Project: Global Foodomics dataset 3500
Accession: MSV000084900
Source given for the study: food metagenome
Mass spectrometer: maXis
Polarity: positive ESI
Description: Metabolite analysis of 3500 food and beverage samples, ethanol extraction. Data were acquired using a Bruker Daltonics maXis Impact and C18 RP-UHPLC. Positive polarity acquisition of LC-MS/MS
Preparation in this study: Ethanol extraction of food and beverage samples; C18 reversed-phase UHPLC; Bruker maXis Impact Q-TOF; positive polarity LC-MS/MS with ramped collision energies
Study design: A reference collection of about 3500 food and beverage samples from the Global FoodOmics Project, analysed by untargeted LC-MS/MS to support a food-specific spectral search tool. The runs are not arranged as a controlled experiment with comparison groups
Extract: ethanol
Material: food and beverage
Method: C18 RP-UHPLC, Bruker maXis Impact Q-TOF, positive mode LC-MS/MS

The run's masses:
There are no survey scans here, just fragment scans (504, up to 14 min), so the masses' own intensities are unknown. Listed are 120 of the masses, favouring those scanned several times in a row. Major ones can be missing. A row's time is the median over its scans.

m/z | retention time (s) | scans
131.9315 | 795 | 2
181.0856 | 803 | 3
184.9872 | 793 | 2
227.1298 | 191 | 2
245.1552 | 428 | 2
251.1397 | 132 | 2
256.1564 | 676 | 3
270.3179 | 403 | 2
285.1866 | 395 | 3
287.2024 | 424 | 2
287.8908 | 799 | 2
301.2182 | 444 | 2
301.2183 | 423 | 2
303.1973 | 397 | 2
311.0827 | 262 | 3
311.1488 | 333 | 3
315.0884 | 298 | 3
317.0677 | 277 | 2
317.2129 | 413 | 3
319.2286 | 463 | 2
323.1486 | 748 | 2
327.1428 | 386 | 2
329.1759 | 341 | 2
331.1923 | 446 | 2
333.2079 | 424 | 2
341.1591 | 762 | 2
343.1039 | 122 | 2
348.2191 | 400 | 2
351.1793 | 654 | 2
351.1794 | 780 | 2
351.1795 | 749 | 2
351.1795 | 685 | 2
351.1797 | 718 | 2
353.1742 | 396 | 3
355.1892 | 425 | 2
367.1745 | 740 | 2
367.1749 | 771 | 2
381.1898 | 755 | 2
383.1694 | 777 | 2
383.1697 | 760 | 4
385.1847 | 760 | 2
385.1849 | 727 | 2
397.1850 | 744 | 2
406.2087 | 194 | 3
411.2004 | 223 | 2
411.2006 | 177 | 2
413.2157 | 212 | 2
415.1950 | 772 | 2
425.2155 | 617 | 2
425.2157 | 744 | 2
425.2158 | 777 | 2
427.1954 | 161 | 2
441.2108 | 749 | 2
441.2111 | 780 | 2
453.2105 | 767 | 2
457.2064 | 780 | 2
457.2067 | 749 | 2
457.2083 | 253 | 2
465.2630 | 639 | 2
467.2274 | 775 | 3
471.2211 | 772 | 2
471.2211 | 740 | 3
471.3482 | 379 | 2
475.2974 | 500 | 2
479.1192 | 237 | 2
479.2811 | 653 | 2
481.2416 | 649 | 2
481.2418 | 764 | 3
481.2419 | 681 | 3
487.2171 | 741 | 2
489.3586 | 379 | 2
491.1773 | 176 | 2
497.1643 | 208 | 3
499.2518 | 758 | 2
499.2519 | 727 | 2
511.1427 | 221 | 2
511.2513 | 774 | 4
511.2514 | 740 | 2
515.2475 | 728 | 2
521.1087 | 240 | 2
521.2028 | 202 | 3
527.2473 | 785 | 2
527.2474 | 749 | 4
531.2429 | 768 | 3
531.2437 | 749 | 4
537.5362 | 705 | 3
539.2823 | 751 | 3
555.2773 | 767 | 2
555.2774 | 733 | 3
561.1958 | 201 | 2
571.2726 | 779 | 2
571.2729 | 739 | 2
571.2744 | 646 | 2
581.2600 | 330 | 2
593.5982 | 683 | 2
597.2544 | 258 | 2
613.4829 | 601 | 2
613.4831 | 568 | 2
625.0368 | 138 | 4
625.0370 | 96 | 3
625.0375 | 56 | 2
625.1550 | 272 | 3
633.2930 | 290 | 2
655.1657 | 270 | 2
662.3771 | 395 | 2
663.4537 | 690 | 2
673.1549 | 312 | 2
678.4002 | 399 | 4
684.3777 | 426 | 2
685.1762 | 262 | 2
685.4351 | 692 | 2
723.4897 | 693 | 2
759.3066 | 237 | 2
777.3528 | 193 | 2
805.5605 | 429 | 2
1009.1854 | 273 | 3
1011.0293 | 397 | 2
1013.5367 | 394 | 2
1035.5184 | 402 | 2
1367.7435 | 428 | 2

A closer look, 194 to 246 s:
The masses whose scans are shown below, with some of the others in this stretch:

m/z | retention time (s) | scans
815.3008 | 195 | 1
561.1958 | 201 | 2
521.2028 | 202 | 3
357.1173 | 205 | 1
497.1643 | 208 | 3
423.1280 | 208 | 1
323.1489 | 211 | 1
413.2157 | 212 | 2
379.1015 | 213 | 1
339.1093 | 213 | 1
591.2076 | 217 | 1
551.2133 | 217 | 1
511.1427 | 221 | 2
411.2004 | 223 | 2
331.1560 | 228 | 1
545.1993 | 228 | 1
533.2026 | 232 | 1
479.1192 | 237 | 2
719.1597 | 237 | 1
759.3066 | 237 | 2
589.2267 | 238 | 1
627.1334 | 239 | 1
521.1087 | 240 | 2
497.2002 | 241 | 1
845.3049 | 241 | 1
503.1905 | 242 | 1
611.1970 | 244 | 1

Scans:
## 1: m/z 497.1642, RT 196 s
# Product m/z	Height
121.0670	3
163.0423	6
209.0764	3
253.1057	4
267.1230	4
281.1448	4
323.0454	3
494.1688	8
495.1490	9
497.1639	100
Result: Ion formula C21H30NaO12+; adduct and structure open. A better scan would help confirm this.

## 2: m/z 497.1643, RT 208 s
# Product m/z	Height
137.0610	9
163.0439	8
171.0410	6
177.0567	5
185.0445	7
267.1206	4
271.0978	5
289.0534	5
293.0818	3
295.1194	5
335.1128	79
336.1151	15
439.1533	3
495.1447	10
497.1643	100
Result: Ion C21H30NaO12+, likely [M+Na]+ of C21H30O12; structure open. A better scan would help confirm this.
Assigned peaks:
- 137.0610: C8H9O2+
- 177.0567: C10H9O3+
- 289.0534: C9H14NaO9+
- 293.0818: C18H13O4+
- 335.1128: C15H20NaO7+
- 497.1643: precursor

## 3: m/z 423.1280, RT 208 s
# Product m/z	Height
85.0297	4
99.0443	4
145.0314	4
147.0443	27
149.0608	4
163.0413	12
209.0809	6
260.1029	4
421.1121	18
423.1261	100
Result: Ion C18H24NaO10+, likely [M+Na]+ of C18H24O10; structure open. A better scan would help confirm this.
Assigned peaks:
- 85.0297: C4H5O2+
- 145.0314: C9H5O2+
- 163.0413: C9H7O3+
- 423.1261: precursor

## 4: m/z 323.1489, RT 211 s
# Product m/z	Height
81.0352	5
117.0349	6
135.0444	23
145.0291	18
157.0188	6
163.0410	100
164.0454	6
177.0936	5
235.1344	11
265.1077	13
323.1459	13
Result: Tentative composition C15H24NaO6+. The call may need more than this one scan.
Assigned peaks:
- 81.0352: C5H5O+
- 117.0349: C8H5O+
- 163.0410: C9H7O3+
- 177.0936: C11H13O2+

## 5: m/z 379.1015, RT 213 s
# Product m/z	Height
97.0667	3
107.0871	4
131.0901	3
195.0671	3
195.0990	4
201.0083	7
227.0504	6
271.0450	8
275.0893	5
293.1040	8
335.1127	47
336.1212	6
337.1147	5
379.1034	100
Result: Ion C16H20NaO9+, likely [M+Na]+ of C16H20O9; structure open.
Structure candidates for C16H20O9 [M+Na]+, most likely first:
- 0.53 O=C(O)CC(=O)OCC1OC(OCc2ccccc2)C(O)C(O)C1O
- 0.03 Cc1ccc(OC2OC(COC(=O)CC(=O)O)C(O)C(O)C2O)cc1 (in silico)
- 0.44 something else
Assigned peaks:
- 97.0667: C6H9O+
- 107.0871: C8H11+
- 275.0893: C13H16NaO5+
- 293.1040: C13H18NaO6+
- 335.1127: C15H20NaO7+
- 379.1034: precursor

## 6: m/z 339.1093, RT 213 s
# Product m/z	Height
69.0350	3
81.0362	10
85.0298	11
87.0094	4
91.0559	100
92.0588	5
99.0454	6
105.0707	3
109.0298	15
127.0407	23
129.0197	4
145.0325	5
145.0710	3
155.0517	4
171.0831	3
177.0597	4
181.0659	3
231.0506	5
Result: Ion formula C16H19O8+; adduct and structure open.
Assigned peaks:
- 81.0362: C5H5O+
- 85.0298: C4H5O2+
- 87.0094: C3H3O3+
- 91.0559: C7H7+
- 99.0454: C5H7O2+
- 109.0298: C6H5O2+
- 127.0407: C6H7O3+
- 231.0506: C9H11O7+

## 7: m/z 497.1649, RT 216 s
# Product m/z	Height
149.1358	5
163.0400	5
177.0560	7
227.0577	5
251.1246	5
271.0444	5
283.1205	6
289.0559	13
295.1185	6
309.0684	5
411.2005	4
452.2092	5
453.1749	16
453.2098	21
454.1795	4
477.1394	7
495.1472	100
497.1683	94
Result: Tentative composition C21H30NaO12+. A better scan would help confirm this.

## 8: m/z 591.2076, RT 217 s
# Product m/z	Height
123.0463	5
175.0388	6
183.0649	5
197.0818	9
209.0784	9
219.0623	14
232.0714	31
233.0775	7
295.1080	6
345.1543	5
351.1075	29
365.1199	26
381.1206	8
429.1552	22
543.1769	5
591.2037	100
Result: Mass differences fit C6H10O5 to 429.1552. Formula candidates: C24H35N2O15+, score 0.15. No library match.

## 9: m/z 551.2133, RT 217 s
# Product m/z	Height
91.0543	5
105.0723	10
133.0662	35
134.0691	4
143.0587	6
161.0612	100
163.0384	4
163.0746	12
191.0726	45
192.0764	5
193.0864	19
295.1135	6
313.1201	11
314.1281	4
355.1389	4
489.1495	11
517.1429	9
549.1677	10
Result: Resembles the [M+H-H2O]+ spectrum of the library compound (COc1ccc(C(OC2OC(CO)C(O)C(O)C2O)C(CO)Oc2ccc(C=CCO)cc2OC)cc1O, m/z 521.2017); the precursor differs by +CH2O. Ion formula C27H35O12+. The link is tentative.
Assigned peaks:
- 91.0543: C7H7+
- 105.0723: C8H9+
- 133.0662: C9H9O+
- 161.0612: C10H9O2+
- 191.0726: C11H11O3+
- 193.0864: C11H13O3+

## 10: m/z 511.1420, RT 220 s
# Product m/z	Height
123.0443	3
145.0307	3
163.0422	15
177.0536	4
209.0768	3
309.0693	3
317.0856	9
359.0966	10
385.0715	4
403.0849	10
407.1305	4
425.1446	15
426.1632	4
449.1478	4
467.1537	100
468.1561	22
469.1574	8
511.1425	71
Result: Ion C21H28NaO13+, likely [M+Na]+ of C21H28O13; structure open.
Assigned peaks:
- 163.0422: C9H7O3+
- 177.0536: C8H10NaO3+
- 403.0849: C14H20NaO12+
- 425.1446: C18H26NaO10+
- 467.1537: C20H28NaO11+
- 511.1425: precursor

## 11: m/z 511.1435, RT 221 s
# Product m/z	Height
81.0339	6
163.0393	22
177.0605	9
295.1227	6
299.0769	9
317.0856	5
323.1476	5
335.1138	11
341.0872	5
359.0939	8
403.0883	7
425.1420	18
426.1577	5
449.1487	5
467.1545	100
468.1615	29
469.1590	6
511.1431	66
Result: Ion C21H28NaO13+, likely [M+Na]+ of C21H28O13; structure open. A better scan would help confirm this.
Assigned peaks:
- 295.1227: C15H19O6+
- 323.1476: C15H24NaO6+
- 335.1138: C15H20NaO7+
- 425.1420: C18H26NaO10+
- 449.1487: C20H26NaO10+
- 467.1545: C20H28NaO11+
- 511.1431: precursor

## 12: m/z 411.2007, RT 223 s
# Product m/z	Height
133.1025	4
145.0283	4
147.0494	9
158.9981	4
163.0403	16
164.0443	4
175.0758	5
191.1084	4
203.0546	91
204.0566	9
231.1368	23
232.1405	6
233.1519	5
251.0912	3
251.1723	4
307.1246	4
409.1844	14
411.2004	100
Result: Ion C19H32NaO8+, likely [M+Na]+ of C19H32O8; structure open.
Assigned peaks:
- 133.1025: C10H13+
- 203.0546: C6H12NaO6+
- 231.1368: C13H20NaO2+
- 233.1519: C13H22NaO2+
- 411.2004: precursor

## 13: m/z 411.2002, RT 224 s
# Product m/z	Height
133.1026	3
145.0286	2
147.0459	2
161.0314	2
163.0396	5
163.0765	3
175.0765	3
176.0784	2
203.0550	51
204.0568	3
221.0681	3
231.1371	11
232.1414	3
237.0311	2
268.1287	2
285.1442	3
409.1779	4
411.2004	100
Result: Ion C19H32NaO8+, likely [M+Na]+ of C19H32O8; structure open.
Assigned peaks:
- 133.1026: C10H13+
- 147.0459: C9H7O2+
- 231.1371: C13H20NaO2+
- 411.2004: precursor

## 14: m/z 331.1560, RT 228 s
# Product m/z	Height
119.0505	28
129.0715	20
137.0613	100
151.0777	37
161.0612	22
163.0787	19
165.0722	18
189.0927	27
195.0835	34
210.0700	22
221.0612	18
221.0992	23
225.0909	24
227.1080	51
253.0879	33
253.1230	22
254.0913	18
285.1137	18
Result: Ion formula C19H23O5+; adduct and structure open.
Assigned peaks:
- 119.0505: C8H7O+
- 129.0715: C10H9+
- 137.0613: C8H9O2+
- 151.0777: C9H11O2+
- 161.0612: C10H9O2+
- 163.0787: C10H11O2+
- 165.0722: C13H9+
- 189.0927: C12H13O2+
- 195.0835: C14H11O+
- 221.0992: C16H13O+
- 225.0909: C15H13O2+
- 227.1080: C15H15O2+
- 253.0879: C16H13O3+
- 253.1230: C17H17O2+
- 285.1137: C17H17O4+

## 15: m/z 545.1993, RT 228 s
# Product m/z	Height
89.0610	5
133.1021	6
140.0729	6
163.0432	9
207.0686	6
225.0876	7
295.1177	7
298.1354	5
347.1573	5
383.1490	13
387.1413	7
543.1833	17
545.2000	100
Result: Tentative composition C26H34NaO11+. A better scan would help confirm this.
Assigned peaks:
- 89.0610: C4H9O2+
- 207.0686: C11H11O4+
- 347.1573: C12H27O11+
- 383.1490: C20H24NaO6+
- 387.1413: C19H24NaO7+
- 545.2000: precursor

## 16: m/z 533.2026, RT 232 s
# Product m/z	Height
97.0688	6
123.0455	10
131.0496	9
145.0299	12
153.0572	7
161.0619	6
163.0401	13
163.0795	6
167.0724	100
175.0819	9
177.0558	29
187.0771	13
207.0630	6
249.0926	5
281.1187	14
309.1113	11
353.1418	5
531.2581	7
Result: Tentative composition C27H33O11+.
Assigned peaks:
- 131.0496: C9H7O+
- 145.0299: C9H5O2+
- 153.0572: C8H9O3+
- 161.0619: C10H9O2+
- 163.0401: C9H7O3+
- 167.0724: C9H11O3+
- 177.0558: C10H9O3+
- 187.0771: C12H11O2+
- 249.0926: C17H13O2+
- 281.1187: C18H17O3+
- 353.1418: C21H21O5+

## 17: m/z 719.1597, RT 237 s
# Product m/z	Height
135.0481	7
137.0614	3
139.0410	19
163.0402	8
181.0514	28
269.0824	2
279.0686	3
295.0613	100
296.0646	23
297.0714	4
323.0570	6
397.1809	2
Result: Tentative composition C36H31O16+.
Structure candidates for C36H30O16 [M+H]+, most likely first:
- 0.17 Rabdosiin, O=C(OC(Cc1ccc(O)c(O)c1)C(=O)O)C1=Cc2cc(O)c(O)cc2C(c2ccc(O)c(O)c2)C1C(=O)OC(Cc1ccc(O)c(O)c1)C(=O)O
- 0.04 Salvianolic acid B, O=C(C=Cc1ccc(O)c2c1C(C(=O)OC(Cc1ccc(O)c(O)c1)C(=O)O)C(c1ccc(O)c(O)c1)O2)OC(Cc1ccc(O)c(O)c1)C(=O)O
- 0.03 O=C(OC(Cc1ccc(O)c(O)c1)C(=O)O)C1=Cc2ccc(O)c(O)c2C(c2ccc(O)c(O)c2)C1C(=O)OC(Cc1ccc(O)c(O)c1)C(=O)O
- 0.76 something else
Assigned peaks:
- 139.0410: C7H7O3+
- 163.0402: C9H7O3+
- 181.0514: C9H9O4+
- 295.0613: C17H11O5+
- 323.0570: C18H11O6+

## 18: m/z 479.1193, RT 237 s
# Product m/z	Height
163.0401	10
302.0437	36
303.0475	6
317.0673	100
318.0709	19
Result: Ion formula C22H23O12+; adduct and structure open.
Assigned peaks:
- 163.0401: C9H7O3+
- 317.0673: C16H13O7+

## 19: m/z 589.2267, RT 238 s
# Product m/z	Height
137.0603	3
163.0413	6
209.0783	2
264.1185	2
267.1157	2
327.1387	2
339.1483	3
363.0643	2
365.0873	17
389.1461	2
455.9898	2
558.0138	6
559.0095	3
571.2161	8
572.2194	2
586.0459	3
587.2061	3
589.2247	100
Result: Ion C28H38NaO12+, likely [M+Na]+ of C28H38O12; structure open. A better scan would help confirm this.
Assigned peaks:
- 163.0413: C9H7O3+
- 571.2161: C28H36NaO11+

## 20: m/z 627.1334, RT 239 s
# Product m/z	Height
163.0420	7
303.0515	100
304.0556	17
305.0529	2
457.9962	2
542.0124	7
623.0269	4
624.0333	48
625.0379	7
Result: Ion formula C30H27O15+; adduct and structure open. Class: Flavonoids.
Assigned peaks:
- 163.0420: C9H7O3+
- 303.0515: C15H11O7+

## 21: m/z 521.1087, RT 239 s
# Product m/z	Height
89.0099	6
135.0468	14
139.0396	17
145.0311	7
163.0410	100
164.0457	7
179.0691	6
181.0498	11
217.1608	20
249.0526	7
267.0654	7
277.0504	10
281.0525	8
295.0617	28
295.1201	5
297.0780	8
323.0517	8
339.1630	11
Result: Ion C27H21O11+, likely [M+H]+ of C27H20O11; structure open. A better scan would help confirm this.
Structure candidates for C27H22O12 [M+H-H2O]+, most likely first:
- 0.07 Lithospermic acid, O=C(C=Cc1ccc(O)c2c1C(C(=O)O)C(c1ccc(O)c(O)c1)O2)OC(Cc1ccc(O)c(O)c1)C(=O)O
- 0.06 O=C(O)C=Cc1ccc(O)c2c1C(C(=O)OC(Cc1ccc(O)c(O)c1)C(=O)O)C(c1ccc(O)c(O)c1)O2
- 0.87 something else
Assigned peaks:
- 135.0468: C8H7O2+
- 139.0396: C7H7O3+
- 145.0311: C9H5O2+
- 163.0410: C9H7O3+
- 181.0498: C9H9O4+
- 267.0654: C16H11O4+
- 277.0504: C17H9O4+
- 295.0617: C17H11O5+
- 297.0780: C17H13O5+

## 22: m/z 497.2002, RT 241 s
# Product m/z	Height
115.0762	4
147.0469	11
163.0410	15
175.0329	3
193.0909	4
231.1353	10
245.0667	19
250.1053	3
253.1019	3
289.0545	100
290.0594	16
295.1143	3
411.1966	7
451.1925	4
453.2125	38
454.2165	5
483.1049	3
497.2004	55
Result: Ion C22H34NaO11+, likely [M+Na]+ of C22H34O11; structure open.
Assigned peaks:
- 147.0469: C9H7O2+
- 163.0410: C9H7O3+
- 289.0545: C9H14NaO9+
- 453.2125: C21H34NaO9+
- 497.2004: precursor

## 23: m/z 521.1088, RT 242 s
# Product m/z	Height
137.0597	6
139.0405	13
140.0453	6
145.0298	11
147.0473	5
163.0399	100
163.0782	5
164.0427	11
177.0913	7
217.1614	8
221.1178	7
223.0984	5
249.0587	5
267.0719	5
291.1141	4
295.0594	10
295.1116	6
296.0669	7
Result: Ion formula C25H22NaO11+; adduct and structure open. Another ion of the same compound would help confirm this.
Assigned peaks:
- 139.0405: C7H7O3+
- 145.0298: C9H5O2+
- 147.0473: C9H7O2+
- 163.0782: C10H11O2+
- 295.0594: C15H12NaO5+

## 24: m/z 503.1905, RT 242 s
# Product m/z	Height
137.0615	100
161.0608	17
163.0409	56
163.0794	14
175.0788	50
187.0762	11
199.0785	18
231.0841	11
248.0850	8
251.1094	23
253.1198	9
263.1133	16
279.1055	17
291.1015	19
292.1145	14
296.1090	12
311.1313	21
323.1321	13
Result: Tentative composition C26H31O10+.
Assigned peaks:
- 137.0615: C8H9O2+
- 161.0608: C10H9O2+
- 163.0409: C9H7O3+
- 175.0788: C11H11O2+
- 187.0762: C12H11O2+
- 199.0785: C13H11O2+
- 231.0841: C17H11O+
- 251.1094: C17H15O2+
- 263.1133: C11H19O7+
- 279.1055: C18H15O3+
- 291.1015: C19H15O3+
- 311.1313: C19H19O4+
- 323.1321: C20H19O4+

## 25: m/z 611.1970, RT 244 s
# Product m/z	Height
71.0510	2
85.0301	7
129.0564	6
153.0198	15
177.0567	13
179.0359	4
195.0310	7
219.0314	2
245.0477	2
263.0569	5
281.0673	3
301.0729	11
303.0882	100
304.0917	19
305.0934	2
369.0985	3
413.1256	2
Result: Tentatively Hesperidin, COc1ccc(C2CC(=O)c3c(O)cc(OC4OC(COC5OC(C)C(O)C(O)C5O)C(O)C(O)C4O)cc3O2)cc1O or a related isomer (C28H34O15, [M+H]+).
Assigned peaks:
- 85.0301: C4H5O2+
- 129.0564: C6H9O3+
- 153.0198: C7H5O4+
- 177.0567: C10H9O3+
- 195.0310: C9H7O5+
- 263.0569: C13H11O6+
- 301.0729: C16H13O6+
- 303.0882: C16H15O6+

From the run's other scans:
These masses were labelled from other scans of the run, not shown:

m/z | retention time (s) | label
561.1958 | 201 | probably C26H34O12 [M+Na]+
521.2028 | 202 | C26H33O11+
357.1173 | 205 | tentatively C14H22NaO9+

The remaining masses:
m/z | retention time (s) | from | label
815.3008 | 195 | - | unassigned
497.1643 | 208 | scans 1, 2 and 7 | probably C21H30O12 [M+Na]+
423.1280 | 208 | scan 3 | probably C18H24O10 [M+Na]+
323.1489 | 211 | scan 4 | tentatively C15H24NaO6+
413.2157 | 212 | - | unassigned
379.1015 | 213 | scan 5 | probably C16H20O9 [M+Na]+
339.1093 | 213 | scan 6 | C16H19O8+
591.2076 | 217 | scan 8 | unassigned
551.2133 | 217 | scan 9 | C27H35O12+
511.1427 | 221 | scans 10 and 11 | probably C21H28O13 [M+Na]+
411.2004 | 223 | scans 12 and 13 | probably C19H32O8 [M+Na]+
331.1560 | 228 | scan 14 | C19H23O5+
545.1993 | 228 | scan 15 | tentatively C26H34NaO11+
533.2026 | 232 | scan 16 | tentatively C27H33O11+
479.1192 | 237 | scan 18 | C22H23O12+
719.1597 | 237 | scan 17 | tentatively C36H31O16+
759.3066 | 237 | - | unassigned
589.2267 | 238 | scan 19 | probably C28H38O12 [M+Na]+
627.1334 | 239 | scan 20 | C30H27O15+
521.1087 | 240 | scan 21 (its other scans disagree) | probably C27H20O11 [M+H]+
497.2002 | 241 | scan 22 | probably C22H34O11 [M+Na]+
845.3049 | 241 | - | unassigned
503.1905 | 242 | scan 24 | tentatively C26H31O10+
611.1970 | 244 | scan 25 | tentatively Hesperidin or an isomer, C28H34O15 [M+H]+